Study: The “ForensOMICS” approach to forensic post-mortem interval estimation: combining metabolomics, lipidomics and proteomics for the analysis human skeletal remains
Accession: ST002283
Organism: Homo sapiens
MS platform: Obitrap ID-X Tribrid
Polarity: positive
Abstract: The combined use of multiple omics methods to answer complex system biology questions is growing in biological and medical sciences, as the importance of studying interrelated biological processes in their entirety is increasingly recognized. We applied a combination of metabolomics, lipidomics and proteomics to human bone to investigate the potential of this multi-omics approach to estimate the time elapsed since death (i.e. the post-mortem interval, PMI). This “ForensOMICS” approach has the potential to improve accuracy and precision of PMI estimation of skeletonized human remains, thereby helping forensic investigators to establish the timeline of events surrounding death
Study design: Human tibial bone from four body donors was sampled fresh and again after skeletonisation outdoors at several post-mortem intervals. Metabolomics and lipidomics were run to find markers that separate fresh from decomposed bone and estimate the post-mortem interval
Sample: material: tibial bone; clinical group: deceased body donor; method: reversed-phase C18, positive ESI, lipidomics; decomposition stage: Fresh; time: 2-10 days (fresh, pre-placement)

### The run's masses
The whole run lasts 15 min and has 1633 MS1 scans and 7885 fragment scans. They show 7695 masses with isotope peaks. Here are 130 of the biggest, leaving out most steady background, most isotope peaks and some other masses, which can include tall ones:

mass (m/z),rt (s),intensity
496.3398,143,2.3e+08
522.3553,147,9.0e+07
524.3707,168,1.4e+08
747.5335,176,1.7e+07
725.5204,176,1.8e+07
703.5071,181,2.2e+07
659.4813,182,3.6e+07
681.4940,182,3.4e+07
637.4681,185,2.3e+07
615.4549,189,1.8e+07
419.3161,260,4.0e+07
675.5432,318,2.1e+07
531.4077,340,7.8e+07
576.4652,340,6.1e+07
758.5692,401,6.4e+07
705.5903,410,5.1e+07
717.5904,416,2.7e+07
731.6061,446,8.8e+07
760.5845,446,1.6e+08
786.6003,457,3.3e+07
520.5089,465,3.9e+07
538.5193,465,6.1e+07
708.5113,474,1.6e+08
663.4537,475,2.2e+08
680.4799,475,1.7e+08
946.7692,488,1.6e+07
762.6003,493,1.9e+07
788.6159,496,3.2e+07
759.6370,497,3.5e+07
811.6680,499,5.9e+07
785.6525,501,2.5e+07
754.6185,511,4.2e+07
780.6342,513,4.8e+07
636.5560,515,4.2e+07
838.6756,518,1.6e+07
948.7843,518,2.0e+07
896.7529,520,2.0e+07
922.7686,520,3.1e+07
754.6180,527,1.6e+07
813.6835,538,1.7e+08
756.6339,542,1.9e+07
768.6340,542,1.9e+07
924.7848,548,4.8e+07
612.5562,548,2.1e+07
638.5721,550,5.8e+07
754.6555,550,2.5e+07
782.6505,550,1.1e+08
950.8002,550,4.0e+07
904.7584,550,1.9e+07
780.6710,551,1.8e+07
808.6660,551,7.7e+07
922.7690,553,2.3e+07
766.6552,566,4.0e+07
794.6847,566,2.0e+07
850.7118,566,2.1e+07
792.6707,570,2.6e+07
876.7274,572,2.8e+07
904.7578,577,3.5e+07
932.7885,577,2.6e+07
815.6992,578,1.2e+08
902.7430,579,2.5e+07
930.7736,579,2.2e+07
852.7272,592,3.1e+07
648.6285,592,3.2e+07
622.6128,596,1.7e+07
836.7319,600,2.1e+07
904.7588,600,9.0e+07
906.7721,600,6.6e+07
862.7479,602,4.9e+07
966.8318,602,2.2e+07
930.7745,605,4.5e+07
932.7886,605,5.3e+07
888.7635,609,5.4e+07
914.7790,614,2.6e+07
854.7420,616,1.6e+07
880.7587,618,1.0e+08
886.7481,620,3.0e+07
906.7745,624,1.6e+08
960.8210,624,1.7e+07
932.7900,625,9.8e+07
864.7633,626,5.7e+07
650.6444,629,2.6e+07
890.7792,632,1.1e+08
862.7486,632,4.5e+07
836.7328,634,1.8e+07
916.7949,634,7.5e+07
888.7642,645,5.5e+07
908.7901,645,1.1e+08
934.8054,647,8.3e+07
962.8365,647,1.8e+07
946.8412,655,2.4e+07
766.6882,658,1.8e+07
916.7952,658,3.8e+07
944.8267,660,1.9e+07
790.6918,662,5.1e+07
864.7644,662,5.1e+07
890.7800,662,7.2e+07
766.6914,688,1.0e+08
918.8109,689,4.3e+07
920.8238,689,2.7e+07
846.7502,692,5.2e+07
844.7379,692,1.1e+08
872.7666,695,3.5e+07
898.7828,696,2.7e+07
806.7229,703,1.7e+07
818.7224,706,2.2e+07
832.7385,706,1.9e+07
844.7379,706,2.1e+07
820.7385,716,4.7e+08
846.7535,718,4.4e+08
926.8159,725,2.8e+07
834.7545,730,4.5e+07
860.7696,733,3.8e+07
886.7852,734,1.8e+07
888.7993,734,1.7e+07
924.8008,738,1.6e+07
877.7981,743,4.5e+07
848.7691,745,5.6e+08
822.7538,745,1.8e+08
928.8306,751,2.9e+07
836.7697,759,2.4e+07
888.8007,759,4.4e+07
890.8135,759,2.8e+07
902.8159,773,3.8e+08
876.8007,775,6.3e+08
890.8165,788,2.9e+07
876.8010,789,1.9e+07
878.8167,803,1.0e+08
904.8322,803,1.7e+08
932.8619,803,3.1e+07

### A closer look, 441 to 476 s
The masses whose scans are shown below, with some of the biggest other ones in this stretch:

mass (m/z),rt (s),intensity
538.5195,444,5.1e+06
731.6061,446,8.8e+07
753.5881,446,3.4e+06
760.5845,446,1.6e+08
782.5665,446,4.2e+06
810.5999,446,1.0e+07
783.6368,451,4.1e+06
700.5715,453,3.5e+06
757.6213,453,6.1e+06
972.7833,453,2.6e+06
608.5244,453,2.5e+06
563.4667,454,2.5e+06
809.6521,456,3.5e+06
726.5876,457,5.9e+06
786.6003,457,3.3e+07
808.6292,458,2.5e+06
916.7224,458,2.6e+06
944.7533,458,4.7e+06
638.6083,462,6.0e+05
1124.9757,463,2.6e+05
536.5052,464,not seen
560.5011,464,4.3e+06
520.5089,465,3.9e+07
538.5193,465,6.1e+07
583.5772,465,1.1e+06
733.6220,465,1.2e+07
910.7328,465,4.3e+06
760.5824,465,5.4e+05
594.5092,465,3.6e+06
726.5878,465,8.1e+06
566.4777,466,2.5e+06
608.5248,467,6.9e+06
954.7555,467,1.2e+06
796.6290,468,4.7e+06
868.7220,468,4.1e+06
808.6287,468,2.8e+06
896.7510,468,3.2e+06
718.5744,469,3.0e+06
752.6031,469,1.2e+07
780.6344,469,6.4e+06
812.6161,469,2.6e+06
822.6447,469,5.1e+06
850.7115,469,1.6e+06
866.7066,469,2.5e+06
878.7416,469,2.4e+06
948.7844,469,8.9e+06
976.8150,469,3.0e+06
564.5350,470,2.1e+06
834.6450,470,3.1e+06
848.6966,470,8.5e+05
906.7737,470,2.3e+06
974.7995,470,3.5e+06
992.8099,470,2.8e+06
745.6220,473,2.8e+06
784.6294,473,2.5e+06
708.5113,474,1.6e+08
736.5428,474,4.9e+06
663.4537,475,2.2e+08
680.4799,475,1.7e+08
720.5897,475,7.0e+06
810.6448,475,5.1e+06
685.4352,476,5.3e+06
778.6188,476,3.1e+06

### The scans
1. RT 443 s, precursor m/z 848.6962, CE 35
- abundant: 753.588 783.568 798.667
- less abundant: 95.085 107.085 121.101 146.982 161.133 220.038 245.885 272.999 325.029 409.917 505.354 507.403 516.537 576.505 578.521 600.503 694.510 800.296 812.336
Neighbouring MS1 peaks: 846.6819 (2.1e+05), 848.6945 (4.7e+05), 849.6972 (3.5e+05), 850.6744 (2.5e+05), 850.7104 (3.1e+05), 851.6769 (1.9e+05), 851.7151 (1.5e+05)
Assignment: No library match. Formula: undetermined. Small ions: 161.133 C12H17+, 121.101 C9H13+, 107.085 C8H11+, 95.085 C7H11+.

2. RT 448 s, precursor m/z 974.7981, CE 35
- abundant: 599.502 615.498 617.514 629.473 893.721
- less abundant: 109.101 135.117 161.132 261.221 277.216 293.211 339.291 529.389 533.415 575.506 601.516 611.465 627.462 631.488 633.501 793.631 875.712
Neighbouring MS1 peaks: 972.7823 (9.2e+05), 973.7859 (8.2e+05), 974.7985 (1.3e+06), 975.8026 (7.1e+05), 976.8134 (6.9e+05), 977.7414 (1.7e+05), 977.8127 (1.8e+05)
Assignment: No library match. Formula: undetermined. Small ions: 161.132 C12H17+, 135.117 C10H15+, 109.101 C8H13+.

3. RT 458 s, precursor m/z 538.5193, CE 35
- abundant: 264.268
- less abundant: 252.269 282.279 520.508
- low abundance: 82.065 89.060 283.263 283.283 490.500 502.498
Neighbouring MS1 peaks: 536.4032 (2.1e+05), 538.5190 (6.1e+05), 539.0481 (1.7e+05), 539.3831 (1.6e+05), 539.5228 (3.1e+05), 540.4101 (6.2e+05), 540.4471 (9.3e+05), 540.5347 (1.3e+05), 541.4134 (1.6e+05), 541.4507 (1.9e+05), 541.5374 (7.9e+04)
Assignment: Cer 18:1;O2/16:0, C34H67NO3, [M+H]+; ceramide by its class-specific fragments.
Peaks: 520.508 = C34H66NO2+ (H2O lost); 502.498 = C34H64NO+ (2 H2O lost); 282.279 = C18H36NO+; 264.268 = C18H34N+; 252.269 = C17H34N+

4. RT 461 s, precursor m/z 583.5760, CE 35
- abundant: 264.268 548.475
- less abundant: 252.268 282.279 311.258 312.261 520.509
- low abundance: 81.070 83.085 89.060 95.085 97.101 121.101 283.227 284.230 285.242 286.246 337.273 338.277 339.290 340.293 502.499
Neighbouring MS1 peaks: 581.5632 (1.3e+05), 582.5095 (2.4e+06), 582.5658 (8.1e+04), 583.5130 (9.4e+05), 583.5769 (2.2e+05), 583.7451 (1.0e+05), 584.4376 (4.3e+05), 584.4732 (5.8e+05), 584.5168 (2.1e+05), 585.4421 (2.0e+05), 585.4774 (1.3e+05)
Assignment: Tentatively the lipid Cer 36:1;O2 (C36H71NO3, [M+NH4]+). A better scan would help confirm this. The spectrum may be mixed.
Peaks: 520.509 = C34H66NO2+; 502.499 = C34H64NO+; 311.258 = C19H35O3+; 285.242 = C17H33O3+; 283.227 = C17H31O3+; 282.279 = C18H36NO+; 264.268 = C18H34N+; 252.268 = C17H34N+; 121.101 = C9H13+; 95.085 = C7H11+; 83.085 = C6H11+; 81.070 = C6H9+

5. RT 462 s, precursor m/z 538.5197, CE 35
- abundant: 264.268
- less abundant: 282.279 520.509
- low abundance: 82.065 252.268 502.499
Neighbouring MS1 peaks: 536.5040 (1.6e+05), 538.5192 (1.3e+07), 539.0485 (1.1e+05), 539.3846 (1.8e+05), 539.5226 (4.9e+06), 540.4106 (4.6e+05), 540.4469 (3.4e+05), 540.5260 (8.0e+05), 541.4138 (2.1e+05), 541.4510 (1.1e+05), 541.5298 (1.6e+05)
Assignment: Fragments are those of a ceramide. Mass fits Cer 18:1;O2/16:0, C34H67NO3, as [M+H]+.
Peaks: 520.509 = C34H66NO2+ (H2O lost); 502.499 = C34H64NO+ (2 H2O lost); 282.279 = C18H36NO+; 264.268 = C18H34N+; 252.268 = C17H34N+

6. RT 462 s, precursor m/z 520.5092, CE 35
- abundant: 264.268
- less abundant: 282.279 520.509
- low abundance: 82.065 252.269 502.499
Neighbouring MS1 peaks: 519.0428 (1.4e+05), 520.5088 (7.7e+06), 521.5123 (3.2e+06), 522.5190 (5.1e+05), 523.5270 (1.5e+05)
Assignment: Comes out with scan 3, and the two masses fit one molecule, C34H67NO3, as [M+H]+ there and [M+H-H2O]+ here. So this ion is probably C34H66NO2+.
Peaks: 520.509 = C34H66NO2+ (precursor); 282.279 = C18H36NO+; 264.268 = C18H34N+; 252.269 = C17H34N+

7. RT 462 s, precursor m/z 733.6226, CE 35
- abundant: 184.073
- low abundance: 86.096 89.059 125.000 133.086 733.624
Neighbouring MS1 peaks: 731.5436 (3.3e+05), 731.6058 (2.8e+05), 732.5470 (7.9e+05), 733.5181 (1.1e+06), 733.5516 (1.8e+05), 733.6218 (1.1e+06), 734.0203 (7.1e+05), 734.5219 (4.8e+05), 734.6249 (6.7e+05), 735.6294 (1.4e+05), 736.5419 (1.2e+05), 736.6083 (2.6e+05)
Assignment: C41H86N2O6P+; most likely C41H85N2O6P as [M+H]+. No structure assigned.
Peaks: 733.624 = C41H86N2O6P+ (precursor); 184.073 = C5H15NO4P+; 125.000 = C2H6O4P+; 86.096 = C5H12N+

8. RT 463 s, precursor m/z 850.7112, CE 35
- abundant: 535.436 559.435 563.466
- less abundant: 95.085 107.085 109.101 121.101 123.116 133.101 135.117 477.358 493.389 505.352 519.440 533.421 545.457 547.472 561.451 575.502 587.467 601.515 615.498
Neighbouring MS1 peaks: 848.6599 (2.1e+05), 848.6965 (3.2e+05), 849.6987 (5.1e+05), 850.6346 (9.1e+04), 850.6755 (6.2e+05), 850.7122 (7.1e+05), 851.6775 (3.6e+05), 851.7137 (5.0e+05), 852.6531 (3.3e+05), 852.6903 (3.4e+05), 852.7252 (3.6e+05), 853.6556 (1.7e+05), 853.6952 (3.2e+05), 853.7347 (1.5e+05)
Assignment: Ion formula probably C51H96NO8+.
Peaks: 575.502 = C37H67O4+; 563.466 = C35H63O5+; 561.451 = C35H61O5+; 547.472 = C35H63O4+; 545.457 = C35H61O4+; 535.436 = C33H59O5+; 519.440 = C33H59O4+; 493.389 = C30H53O5+; 477.358 = C29H49O5+; 135.117 = C10H15+; 133.101 = C10H13+; 123.116 = C9H15+; 121.101 = C9H13+; 109.101 = C8H13+; 107.085 = C8H11+; 95.085 = C7H11+

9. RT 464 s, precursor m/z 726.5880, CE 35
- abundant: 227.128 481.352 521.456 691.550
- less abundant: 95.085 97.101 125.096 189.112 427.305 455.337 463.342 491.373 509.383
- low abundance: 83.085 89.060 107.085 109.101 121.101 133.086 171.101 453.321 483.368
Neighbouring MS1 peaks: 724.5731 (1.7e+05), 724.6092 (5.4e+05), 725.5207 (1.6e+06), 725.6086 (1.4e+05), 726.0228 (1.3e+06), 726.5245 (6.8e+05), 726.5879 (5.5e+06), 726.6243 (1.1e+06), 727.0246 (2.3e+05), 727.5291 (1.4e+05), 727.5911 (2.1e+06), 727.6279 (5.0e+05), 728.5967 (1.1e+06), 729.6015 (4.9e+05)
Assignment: Ion formula probably C42H80NO8+.
Peaks: 691.550 = C42H75O7+ (H2O + NH3 lost); 521.456 = C33H61O4+; 509.383 = C30H53O6+; 483.368 = C28H51O6+; 481.352 = C28H49O6+; 455.337 = C26H47O6+; 453.321 = C26H45O6+; 427.305 = C24H43O6+; 227.128 = C12H19O4+; 189.112 = C9H17O4+; 171.101 = C9H15O3+; 125.096 = C8H13O+; 121.101 = C9H13+; 109.101 = C8H13+; 107.085 = C8H11+; 97.101 = C7H13+; 95.085 = C7H11+; 83.085 = C6H11+

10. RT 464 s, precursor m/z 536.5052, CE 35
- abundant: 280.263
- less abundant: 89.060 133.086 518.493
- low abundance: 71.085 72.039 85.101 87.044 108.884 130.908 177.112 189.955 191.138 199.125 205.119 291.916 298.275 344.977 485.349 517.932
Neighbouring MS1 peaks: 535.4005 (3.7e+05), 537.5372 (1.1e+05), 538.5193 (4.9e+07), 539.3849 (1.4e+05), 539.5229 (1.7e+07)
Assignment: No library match. Formula: undetermined. Mass differences fit H2O to 518.493. Small ions: 133.086 C6H13O3+, 89.060 C4H9O2+, 85.101 C6H13+, 71.085 C5H11+. Possible markers: 133.086 (polyethylene glycol unit), 89.060 (polyethylene glycol unit).

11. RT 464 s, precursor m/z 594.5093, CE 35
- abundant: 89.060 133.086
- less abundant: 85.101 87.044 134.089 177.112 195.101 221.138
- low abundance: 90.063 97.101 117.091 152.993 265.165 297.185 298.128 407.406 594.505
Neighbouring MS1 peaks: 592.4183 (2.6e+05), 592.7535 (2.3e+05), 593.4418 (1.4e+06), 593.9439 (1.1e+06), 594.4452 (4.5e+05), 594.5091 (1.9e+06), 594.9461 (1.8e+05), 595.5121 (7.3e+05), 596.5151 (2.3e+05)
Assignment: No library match. Formula: undetermined. Small ions: 133.086 C6H13O3+, 117.091 C6H13O2+, 97.101 C7H13+, 89.060 C4H9O2+, 87.044 C4H7O2+, 85.101 C6H13+. Possible markers: 133.086 (polyethylene glycol unit), 89.060 (polyethylene glycol unit).

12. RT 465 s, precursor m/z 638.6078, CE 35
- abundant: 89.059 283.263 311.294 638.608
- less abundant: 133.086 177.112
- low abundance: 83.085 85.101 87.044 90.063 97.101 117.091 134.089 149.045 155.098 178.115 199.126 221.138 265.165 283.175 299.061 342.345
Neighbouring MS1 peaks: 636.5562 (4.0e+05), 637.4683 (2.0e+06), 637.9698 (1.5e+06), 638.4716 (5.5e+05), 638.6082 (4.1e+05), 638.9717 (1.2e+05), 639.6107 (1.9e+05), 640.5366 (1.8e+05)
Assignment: The ion is C40H80NO4+. A better scan would help confirm this. The spectrum may be mixed.
Peaks: 638.608 = C40H80NO4+ (precursor); 311.294 = C20H39O2+; 283.263 = C18H35O2+; 117.091 = C6H13O2+; 97.101 = C7H13+; 87.044 = C4H7O2+; 85.101 = C6H13+

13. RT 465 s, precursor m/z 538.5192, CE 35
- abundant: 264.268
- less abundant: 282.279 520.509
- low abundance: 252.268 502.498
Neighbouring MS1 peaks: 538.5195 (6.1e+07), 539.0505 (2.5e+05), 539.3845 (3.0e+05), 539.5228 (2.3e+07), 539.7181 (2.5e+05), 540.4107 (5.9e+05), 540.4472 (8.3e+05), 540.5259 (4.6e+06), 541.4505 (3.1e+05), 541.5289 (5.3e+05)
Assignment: [M+H]+ of Cer 18:1;O2/16:0, C34H67NO3 (rule-based lipid annotation).
Peaks: 520.509 = C34H66NO2+ (H2O lost); 282.279 = C18H36NO+; 264.268 = C18H34N+; 252.268 = C17H34N+

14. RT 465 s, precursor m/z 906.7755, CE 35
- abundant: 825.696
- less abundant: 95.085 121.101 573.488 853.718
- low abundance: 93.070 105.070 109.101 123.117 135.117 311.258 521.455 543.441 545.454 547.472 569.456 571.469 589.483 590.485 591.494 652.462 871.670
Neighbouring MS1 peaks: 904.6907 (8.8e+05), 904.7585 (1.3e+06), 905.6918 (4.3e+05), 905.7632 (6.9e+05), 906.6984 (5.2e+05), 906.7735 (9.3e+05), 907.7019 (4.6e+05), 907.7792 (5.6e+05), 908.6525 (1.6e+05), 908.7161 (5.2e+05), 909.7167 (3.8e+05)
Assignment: Ion formula probably C55H104NO8+.
Peaks: 825.696 = C53H93O6+; 589.483 = C37H65O5+; 573.488 = C37H65O4+; 547.472 = C35H63O4+; 545.454 = C35H61O4+; 521.455 = C33H61O4+; 311.258 = C19H35O3+; 135.117 = C10H15+; 123.117 = C9H15+; 121.101 = C9H13+; 109.101 = C8H13+; 105.070 = C8H9+; 95.085 = C7H11+; 93.070 = C7H9+

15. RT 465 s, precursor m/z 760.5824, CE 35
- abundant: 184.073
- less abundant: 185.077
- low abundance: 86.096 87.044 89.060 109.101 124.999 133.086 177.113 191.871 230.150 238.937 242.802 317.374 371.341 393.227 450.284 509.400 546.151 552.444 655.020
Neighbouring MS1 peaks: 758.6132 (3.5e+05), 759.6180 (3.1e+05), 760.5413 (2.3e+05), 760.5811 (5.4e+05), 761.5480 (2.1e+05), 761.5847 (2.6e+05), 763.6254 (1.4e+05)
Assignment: PC 34:1, C42H82NO8P, [M+H]+; phosphatidylcholine by its class-specific fragments.
Peaks: 184.073 = C5H15NO4P+; 124.999 = C2H6O4P+; 86.096 = C5H12N+

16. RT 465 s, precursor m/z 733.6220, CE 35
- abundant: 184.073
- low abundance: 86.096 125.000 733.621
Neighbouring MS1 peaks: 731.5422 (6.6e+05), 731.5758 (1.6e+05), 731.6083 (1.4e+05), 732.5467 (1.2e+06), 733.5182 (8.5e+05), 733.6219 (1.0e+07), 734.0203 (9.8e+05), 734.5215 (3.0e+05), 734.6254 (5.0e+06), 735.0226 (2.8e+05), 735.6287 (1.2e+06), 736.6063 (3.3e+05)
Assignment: C41H86N2O6P+; most likely C41H85N2O6P as [M+H]+. No structure assigned. Class: Sphingolipids.
Peaks: 733.621 = C41H86N2O6P+ (precursor); 184.073 = C5H15NO4P+; 125.000 = C2H6O4P+; 86.096 = C5H12N+

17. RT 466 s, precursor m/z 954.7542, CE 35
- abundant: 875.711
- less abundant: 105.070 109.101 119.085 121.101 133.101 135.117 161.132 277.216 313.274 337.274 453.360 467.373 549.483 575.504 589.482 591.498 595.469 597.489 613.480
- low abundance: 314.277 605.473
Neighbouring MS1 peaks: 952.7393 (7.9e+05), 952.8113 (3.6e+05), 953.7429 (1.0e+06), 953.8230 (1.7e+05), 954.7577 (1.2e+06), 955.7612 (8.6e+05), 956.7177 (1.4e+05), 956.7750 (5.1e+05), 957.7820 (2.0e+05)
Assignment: Ion formula probably C62H100NO6+.
Peaks: 875.711 = C57H95O6+ (C5H5N lost); 613.480 = C39H65O5+; 605.473 = C44H61O+; 595.469 = C39H63O4+; 591.498 = C37H67O5+; 589.482 = C37H65O5+; 575.504 = C37H67O4+; 467.373 = C28H51O5+; 453.360 = C30H47NO2+•; 337.274 = C21H37O3+; 313.274 = C19H37O3+; 277.216 = C18H29O2+; 161.132 = C12H17+; 135.117 = C10H15+; 133.101 = C10H13+; 121.101 = C9H13+; 119.085 = C9H11+; 109.101 = C8H13+; 105.070 = C8H9+

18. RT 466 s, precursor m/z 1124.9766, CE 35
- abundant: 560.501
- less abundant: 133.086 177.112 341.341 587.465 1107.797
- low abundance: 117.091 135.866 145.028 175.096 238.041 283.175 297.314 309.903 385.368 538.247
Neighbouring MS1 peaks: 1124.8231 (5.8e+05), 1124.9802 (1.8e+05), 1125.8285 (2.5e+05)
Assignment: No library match. Formula: undetermined. Small ions: 133.086 C6H13O3+, 117.091 C6H13O2+. Possible markers: 133.086 (polyethylene glycol unit). The spectrum may be mixed.

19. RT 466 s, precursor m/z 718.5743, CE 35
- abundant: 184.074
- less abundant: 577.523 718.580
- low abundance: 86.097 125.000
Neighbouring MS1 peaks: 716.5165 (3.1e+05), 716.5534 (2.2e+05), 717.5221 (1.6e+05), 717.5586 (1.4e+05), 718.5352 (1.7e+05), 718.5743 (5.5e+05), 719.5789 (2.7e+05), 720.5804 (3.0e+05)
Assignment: C40H81NO7P+; most likely C40H80NO7P as [M+H]+. No structure assigned.
Peaks: 718.580 = C40H81NO7P+ (precursor); 125.000 = C2H6O4P+; 86.097 = C5H12N+

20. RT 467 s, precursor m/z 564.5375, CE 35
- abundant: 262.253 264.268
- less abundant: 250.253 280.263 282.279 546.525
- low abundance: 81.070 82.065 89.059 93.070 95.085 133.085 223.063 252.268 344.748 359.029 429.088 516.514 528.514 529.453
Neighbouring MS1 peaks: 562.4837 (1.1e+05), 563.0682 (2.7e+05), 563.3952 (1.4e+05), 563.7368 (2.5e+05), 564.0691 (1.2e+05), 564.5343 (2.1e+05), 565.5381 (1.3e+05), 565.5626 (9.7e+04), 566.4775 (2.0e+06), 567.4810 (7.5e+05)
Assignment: Level 3: Cer 36:2;O2 | C36H69NO3 | [M+H]+.
Peaks: 546.525 = C36H68NO2+ (H2O lost); 528.514 = C36H66NO+ (2 H2O lost); 282.279 = C18H36NO+; 280.263 = C18H34NO+; 264.268 = C18H34N+; 262.253 = C18H32N+; 252.268 = C17H34N+; 250.253 = C17H32N+; 82.065 = C5H8N+

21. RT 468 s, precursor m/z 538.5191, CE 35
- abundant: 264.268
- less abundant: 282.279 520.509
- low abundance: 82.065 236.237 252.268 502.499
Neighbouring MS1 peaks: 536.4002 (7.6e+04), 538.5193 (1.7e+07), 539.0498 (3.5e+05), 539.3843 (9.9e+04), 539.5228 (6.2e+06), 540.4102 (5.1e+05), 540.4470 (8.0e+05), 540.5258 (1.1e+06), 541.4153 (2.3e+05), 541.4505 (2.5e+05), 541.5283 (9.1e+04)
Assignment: Cer 18:1;O2/16:0, C34H67NO3, [M+H]+; ceramide by its class-specific fragments.
Peaks: 520.509 = C34H66NO2+ (H2O lost); 282.279 = C18H36NO+; 264.268 = C18H34N+; 252.268 = C17H34N+

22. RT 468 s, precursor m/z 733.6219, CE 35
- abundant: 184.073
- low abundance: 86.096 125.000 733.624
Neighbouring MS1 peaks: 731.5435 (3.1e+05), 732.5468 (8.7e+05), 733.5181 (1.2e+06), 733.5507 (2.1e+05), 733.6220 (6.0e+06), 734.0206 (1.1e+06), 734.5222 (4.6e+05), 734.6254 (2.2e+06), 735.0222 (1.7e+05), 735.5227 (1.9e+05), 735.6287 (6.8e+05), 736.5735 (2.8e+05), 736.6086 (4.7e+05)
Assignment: Lipid: SM 36:0;O2 (C41H85N2O6P, [M+H]+). Sum composition; the individual chains are not resolved.
Peaks: 733.624 = C41H86N2O6P+ (precursor); 184.073 = C5H15NO4P+; 125.000 = C2H6O4P+; 86.096 = C5H12N+

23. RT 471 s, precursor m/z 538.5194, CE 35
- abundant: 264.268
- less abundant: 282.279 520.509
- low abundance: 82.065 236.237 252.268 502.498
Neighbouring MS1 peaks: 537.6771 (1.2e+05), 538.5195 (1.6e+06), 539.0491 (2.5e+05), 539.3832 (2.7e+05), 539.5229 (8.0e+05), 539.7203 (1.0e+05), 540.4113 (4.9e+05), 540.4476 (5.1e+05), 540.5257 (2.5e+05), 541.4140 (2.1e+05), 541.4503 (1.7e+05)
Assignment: Lipid: Cer 18:1;O2/16:0 (C34H67NO3, [M+H]+).
Peaks: 520.509 = C34H66NO2+ (H2O lost); 282.279 = C18H36NO+; 264.268 = C18H34N+; 252.268 = C17H34N+

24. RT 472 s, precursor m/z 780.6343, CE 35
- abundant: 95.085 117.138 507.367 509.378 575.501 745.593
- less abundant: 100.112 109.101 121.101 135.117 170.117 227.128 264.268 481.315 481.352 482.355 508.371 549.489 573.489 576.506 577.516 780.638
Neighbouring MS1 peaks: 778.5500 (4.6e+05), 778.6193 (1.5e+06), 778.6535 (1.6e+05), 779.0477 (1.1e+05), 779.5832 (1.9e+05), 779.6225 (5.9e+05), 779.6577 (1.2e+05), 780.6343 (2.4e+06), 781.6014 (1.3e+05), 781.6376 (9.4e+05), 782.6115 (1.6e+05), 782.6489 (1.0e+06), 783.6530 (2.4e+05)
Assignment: The fragments point to hexosylceramide: HexCer 18:1;O2/22:2, C46H85NO8, [M+H]+.
Peaks: 780.638 = C46H86NO8+ (precursor); 745.593 = C46H81O7+ (H2O + NH3 lost); 577.516 = C37H69O4+; 575.501 = C37H67O4+; 507.367 = C30H51O6+; 481.352 = C28H49O6+; 481.315 = C27H45O7+; 264.268 = C18H34N+; 227.128 = C12H19O4+; 170.117 = C9H16NO2+; 135.117 = C10H15+; 121.101 = C9H13+; 109.101 = C8H13+; 100.112 = C6H14N+; 95.085 = C7H11+

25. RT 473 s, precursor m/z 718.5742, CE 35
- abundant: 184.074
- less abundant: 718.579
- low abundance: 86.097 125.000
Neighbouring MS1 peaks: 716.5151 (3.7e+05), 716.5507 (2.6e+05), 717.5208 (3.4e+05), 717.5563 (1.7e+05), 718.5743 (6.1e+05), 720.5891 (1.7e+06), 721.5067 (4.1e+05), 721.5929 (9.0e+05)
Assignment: C40H81NO7P+; most likely C40H80NO7P as [M+H]+. No structure assigned.
Peaks: 718.579 = C40H81NO7P+ (precursor); 125.000 = C2H6O4P+; 86.097 = C5H12N+

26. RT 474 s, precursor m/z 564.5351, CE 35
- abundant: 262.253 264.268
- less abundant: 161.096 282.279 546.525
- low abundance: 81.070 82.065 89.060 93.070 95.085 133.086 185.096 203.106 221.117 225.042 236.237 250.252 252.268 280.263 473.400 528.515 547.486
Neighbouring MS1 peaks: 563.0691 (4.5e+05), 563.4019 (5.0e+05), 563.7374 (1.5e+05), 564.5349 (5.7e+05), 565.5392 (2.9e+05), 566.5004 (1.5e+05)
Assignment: Lipid: Cer 36:2;O2 (C36H69NO3, [M+H]+).
Peaks: 546.525 = C36H68NO2+ (H2O lost); 282.279 = C18H36NO+; 280.263 = C18H34NO+; 264.268 = C18H34N+; 262.253 = C18H32N+; 252.268 = C17H34N+; 250.252 = C17H32N+; 161.096 = C11H13O+; 82.065 = C5H8N+

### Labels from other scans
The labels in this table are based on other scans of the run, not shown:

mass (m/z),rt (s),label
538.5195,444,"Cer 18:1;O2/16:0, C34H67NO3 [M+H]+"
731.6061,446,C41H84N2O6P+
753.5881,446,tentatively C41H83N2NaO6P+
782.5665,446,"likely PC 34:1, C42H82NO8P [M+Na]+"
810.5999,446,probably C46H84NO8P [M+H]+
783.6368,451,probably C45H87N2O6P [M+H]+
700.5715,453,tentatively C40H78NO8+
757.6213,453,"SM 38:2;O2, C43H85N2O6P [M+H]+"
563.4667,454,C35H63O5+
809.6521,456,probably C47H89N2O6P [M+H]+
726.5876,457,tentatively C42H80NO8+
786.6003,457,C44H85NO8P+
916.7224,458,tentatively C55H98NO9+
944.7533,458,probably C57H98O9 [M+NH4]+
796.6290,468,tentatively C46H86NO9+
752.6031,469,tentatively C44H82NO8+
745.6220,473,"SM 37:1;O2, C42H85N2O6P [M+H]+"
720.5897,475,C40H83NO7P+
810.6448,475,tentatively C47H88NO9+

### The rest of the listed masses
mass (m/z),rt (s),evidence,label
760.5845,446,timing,probably [M+H]+ of the molecule that gives 782.5665 (likely PC 34:1)
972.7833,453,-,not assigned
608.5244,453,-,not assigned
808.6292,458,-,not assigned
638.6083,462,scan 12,probably C40H80NO4+ (the spectrum may be mixed)
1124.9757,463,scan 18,not assigned
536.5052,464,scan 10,not assigned
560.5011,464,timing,probably [M+Na]+ of the molecule that gives 538.5193 (Cer 18:1;O2/16:0)
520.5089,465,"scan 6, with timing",probably [M+H-H2O]+ of the molecule that gives 538.5193 (Cer 18:1;O2/16:0)
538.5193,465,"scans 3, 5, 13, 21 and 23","Cer 18:1;O2/16:0, C34H67NO3 [M+H]+"
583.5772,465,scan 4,"tentatively Cer 36:1;O2, C36H71NO3 [M+NH4]+ (the spectrum may be mixed)"
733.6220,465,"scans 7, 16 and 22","SM 36:0;O2, C41H85N2O6P [M+H]+"
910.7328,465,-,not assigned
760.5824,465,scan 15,"PC 34:1, C42H82NO8P [M+H]+"
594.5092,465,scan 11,not assigned
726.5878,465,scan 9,tentatively C42H80NO8+
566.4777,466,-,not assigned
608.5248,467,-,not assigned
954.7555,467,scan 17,tentatively C62H100NO6+
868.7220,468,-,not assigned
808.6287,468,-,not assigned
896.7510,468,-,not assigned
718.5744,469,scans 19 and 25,probably C40H80NO7P [M+H]+
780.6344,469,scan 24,"HexCer 18:1;O2/22:2, C46H85NO8 [M+H]+"
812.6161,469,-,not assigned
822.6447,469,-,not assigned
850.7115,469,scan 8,tentatively C51H96NO8+
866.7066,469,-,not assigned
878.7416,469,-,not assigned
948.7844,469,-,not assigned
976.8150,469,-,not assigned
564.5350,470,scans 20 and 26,"Cer 36:2;O2, C36H69NO3 [M+H]+"
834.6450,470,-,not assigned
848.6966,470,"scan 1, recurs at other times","not assigned (perhaps background, or a peak's tail)"
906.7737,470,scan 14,tentatively C55H104NO8+
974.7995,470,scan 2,not assigned
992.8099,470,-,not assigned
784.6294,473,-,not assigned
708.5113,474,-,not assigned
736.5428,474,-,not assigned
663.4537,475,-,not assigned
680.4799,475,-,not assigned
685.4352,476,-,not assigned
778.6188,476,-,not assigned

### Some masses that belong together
- At 446 s, 2 masses probably come from one molecule, likely PC 34:1 (C42H82NO8P): 782.5665 [M+Na]+ and 760.5845 [M+H]+.
- At 465 s, 3 masses probably come from one molecule, Cer 18:1;O2/16:0 (C34H67NO3): 538.5193 [M+H]+, 560.5011 [M+Na]+ and 520.5089 [M+H-H2O]+.